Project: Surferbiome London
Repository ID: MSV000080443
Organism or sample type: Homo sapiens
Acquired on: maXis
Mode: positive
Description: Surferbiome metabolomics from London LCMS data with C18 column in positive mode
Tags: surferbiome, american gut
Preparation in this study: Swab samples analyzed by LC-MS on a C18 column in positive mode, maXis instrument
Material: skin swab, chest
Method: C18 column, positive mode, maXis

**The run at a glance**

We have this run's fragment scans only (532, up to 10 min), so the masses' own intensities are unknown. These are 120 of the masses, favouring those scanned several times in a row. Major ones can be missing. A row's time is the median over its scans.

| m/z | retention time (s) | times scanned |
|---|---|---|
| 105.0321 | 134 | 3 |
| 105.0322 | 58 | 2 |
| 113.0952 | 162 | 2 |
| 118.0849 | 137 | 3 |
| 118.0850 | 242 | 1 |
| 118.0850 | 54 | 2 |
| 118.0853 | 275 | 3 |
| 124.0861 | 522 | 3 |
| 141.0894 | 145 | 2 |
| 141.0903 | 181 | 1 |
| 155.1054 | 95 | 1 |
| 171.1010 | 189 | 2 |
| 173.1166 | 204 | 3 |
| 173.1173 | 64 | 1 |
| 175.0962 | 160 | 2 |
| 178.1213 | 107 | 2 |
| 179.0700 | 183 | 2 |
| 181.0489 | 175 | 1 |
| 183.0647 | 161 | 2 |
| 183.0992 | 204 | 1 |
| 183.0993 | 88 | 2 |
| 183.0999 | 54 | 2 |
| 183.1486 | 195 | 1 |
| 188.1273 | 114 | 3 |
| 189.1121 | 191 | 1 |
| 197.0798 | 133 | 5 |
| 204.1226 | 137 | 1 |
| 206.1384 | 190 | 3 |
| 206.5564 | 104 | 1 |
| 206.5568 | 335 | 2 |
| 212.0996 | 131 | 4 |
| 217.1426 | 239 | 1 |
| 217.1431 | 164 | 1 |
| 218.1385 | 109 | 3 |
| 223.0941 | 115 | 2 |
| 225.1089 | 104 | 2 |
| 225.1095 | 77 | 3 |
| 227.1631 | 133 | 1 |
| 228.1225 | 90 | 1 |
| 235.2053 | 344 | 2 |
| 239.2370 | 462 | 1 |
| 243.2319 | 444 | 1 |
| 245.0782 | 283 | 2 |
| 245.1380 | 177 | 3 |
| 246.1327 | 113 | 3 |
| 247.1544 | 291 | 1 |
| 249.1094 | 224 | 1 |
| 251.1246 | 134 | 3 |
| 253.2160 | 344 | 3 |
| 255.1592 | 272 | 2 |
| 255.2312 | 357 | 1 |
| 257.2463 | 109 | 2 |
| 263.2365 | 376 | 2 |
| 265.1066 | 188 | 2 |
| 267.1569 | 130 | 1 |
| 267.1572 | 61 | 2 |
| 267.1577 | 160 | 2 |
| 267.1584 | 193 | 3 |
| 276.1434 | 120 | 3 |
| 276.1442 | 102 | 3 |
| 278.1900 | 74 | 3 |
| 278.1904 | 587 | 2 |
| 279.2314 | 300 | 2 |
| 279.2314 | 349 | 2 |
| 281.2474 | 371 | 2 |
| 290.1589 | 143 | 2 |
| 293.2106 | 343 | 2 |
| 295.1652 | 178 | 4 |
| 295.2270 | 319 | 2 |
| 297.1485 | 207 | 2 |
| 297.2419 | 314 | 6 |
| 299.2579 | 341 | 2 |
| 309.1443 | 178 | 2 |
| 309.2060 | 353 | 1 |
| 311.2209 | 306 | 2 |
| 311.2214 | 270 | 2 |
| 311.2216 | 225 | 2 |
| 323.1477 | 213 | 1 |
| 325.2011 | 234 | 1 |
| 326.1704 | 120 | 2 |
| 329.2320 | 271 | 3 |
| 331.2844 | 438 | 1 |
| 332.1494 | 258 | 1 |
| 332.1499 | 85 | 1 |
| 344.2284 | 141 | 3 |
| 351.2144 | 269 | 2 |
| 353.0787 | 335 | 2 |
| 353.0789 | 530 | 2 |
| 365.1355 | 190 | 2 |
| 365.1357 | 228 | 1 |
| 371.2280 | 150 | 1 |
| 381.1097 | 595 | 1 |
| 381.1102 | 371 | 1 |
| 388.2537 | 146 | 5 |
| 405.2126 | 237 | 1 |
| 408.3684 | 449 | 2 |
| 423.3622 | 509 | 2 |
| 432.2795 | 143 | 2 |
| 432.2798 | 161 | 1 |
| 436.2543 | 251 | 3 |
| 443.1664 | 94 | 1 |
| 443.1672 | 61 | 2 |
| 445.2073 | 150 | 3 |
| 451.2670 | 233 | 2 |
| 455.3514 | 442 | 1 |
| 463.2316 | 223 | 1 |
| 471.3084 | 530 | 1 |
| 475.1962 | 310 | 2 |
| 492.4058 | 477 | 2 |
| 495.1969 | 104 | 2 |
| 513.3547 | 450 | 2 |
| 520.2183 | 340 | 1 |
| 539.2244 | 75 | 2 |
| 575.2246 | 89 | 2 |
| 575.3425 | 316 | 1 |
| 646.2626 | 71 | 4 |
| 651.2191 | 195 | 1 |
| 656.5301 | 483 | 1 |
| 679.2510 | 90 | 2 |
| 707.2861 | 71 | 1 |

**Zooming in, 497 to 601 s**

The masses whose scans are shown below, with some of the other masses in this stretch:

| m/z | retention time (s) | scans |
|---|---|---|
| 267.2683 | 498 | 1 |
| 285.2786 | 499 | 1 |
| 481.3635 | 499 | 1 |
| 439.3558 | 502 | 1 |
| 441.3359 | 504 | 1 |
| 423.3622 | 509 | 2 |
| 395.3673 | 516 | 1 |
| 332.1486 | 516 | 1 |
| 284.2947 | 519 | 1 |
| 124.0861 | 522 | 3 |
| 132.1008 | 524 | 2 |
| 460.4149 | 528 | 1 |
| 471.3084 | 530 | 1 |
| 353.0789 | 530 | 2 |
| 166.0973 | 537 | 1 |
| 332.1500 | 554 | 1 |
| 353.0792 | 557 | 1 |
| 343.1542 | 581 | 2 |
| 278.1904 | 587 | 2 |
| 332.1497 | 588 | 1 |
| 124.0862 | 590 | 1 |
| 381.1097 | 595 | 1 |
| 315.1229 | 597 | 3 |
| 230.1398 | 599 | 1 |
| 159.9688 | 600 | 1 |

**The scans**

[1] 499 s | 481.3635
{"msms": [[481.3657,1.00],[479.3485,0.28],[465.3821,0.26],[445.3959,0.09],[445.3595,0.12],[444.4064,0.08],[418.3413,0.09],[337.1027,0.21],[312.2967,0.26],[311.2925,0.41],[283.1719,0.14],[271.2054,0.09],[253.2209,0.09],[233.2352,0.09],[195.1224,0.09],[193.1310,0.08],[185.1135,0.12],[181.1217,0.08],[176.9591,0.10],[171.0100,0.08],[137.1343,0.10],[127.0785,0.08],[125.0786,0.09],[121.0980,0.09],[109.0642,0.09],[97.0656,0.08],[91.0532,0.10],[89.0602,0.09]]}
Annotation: Small ions: 91.0532 C7H7+, 89.0602 C4H9O2+. Commonly read as 91.0532 (benzyl or tropylium), 89.0602 (polyethylene glycol unit), though other structures fit. No confident formula. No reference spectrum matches.

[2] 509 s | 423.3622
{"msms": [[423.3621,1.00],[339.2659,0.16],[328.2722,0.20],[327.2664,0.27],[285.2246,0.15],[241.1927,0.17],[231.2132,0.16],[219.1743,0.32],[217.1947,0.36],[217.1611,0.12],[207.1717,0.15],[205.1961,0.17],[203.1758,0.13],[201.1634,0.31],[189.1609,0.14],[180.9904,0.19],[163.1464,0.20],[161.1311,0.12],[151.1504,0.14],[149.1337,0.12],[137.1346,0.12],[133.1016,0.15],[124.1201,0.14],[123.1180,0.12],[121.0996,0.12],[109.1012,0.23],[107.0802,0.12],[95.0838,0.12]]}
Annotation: Ion formula probably C30H47O+.

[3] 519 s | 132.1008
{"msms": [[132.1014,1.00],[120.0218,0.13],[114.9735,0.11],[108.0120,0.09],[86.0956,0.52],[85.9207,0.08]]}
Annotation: Losses from the precursor: CH2O2 to 86.0956. Small ions: 86.0956 C5H12N+. Commonly read as 86.0956 (leucine or isoleucine immonium), though other structures fit. No confident formula. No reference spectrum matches.

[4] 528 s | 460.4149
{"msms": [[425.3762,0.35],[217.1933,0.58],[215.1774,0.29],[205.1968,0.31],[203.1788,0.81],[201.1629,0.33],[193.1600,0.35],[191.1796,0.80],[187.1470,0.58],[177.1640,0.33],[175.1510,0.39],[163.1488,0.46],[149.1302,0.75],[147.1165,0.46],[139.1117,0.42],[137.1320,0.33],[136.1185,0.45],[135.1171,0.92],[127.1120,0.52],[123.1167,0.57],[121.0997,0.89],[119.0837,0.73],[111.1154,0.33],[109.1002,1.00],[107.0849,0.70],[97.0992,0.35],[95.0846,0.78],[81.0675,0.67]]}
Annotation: C30H54NO2+; most likely C30H50O2 as [M+NH4]+. No structure assigned.
Peak assignments:
95.0846 C7H11+
107.0849 C8H11+
109.1002 C8H13+
121.0997 C9H13+
123.1167 C9H15+
127.1120 C8H15O+
135.1171 C10H15+
137.1320 C10H17+
139.1117 C9H15O+
147.1165 C11H15+
177.1640 C13H21+
187.1470 C14H19+
191.1796 C14H23+
201.1629 C15H21+
203.1788 C15H23+
215.1774 C16H23+
217.1933 C16H25+
425.3762 C30H49O+ (loss of H2O + NH3)

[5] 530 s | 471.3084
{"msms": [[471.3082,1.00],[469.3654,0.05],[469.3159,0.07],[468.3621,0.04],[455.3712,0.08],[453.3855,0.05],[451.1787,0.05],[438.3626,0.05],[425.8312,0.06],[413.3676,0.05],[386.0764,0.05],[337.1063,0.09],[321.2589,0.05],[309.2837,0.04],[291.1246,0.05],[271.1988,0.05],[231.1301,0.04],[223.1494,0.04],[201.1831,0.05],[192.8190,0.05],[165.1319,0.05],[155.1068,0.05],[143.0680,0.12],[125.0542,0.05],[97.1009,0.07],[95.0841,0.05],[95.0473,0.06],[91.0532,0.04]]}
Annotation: Ion formula probably C27H44NaO5+. Another ion of the same compound would help confirm this.

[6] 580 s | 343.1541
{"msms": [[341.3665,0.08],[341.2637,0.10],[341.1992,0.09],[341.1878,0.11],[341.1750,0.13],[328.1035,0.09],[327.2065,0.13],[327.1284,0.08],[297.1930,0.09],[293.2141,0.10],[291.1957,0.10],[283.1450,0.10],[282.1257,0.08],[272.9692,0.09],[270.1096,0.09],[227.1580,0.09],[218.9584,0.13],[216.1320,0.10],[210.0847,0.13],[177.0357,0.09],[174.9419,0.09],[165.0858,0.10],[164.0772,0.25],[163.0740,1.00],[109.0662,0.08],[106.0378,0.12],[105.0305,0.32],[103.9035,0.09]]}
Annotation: Likely Di(propylene glycol) dibenzoate, CC(COCC(C)OC(=O)c1ccccc1)OC(=O)c1ccccc1 or a close isomer (C20H22O5, [M+H]+).

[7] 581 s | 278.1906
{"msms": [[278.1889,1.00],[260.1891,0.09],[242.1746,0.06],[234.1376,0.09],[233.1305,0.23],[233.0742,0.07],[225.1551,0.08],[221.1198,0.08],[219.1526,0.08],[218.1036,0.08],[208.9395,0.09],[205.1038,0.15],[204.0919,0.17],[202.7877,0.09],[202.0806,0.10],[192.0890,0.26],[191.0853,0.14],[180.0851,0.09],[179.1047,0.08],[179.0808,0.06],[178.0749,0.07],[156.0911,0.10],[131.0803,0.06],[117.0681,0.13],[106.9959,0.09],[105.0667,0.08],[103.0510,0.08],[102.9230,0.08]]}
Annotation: Ion formula C20H24N+; adduct and structure open.

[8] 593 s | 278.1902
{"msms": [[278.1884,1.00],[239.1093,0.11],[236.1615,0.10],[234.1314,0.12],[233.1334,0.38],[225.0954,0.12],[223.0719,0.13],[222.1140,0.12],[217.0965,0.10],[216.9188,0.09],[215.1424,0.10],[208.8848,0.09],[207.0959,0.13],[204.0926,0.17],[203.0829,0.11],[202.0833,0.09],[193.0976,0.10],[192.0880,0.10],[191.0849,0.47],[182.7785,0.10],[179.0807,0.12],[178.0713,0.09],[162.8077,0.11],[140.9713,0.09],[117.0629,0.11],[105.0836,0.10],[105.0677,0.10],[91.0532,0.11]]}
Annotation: Ion formula C20H24N+; adduct and structure open.

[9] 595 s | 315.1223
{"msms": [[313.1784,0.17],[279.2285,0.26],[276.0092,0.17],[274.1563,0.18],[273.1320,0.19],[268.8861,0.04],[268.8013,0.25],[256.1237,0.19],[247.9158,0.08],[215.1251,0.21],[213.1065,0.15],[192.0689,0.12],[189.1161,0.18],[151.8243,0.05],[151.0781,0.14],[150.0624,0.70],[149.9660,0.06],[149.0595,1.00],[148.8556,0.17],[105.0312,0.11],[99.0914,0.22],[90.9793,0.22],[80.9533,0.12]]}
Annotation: Ion formula probably C18H19O5+. A better scan would help confirm this. Some main peaks are unassigned, so the spectrum may be mixed.

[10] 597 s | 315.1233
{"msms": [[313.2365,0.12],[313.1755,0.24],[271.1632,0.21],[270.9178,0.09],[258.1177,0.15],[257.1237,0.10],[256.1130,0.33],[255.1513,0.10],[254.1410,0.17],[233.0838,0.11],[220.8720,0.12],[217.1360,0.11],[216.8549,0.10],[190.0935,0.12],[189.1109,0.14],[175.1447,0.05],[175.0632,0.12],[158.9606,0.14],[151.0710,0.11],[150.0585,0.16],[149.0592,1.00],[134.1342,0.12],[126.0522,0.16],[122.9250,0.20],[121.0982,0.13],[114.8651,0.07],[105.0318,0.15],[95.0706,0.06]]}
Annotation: C18H19O5+; most likely C18H18O5 as [M+H]+. No structure assigned. Some main peaks are unassigned, so the spectrum may be mixed.

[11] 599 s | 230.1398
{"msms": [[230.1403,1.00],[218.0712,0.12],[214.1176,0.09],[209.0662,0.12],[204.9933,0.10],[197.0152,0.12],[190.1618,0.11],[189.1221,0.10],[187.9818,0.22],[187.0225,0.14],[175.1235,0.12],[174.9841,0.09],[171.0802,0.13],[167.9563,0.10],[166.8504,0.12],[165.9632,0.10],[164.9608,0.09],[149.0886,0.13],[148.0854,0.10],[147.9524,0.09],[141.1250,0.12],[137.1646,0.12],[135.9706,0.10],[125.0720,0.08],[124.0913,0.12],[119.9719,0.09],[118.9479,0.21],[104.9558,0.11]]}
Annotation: Ion formula probably C12H16N5+. This spectrum alone may not be enough to confirm it. Some main peaks are unassigned, so the spectrum may be mixed.

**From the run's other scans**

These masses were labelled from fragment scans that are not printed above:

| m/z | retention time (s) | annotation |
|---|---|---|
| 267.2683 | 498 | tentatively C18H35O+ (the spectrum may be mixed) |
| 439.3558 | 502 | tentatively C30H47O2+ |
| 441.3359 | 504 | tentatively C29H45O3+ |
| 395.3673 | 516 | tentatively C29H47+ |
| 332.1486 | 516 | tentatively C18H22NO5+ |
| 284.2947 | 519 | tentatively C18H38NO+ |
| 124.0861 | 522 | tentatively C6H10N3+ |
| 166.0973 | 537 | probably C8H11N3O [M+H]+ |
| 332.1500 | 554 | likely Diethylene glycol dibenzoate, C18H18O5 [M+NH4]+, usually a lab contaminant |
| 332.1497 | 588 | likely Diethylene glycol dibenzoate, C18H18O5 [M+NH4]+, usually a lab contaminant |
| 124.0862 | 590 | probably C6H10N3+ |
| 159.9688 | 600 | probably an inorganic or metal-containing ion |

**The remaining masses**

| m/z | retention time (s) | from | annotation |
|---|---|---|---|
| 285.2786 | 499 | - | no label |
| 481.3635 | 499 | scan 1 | no label |
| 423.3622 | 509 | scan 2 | tentatively C30H47O+ |
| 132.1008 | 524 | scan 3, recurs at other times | no label (perhaps background, or a peak's tail) |
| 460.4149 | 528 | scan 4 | probably C30H50O2 [M+NH4]+ |
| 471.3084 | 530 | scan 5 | tentatively C27H44NaO5+ |
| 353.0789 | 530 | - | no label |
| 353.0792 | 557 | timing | probably [M+K]+ of the molecule that gives 332.1500 (likely Diethylene glycol dibenzoate), usually a lab contaminant |
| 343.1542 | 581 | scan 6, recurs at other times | likely Di(propylene glycol) dibenzoate or an isomer, C20H22O5 [M+H]+, usually a lab contaminant (perhaps background, or a peak's tail) |
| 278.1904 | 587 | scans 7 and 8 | probably C20H24N+ |
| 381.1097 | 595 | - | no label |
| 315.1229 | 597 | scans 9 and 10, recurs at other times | probably C18H18O5 [M+H]+ (the spectrum may be mixed) (perhaps background, or a peak's tail) |
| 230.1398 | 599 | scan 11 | tentatively C12H16N5+ (the spectrum may be mixed) |

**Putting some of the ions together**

- At 554 s, 2 masses probably come from one molecule, likely Diethylene glycol dibenzoate (C18H18O5), usually a lab contaminant: 332.1500 [M+NH4]+ and 353.0792 [M+K]+.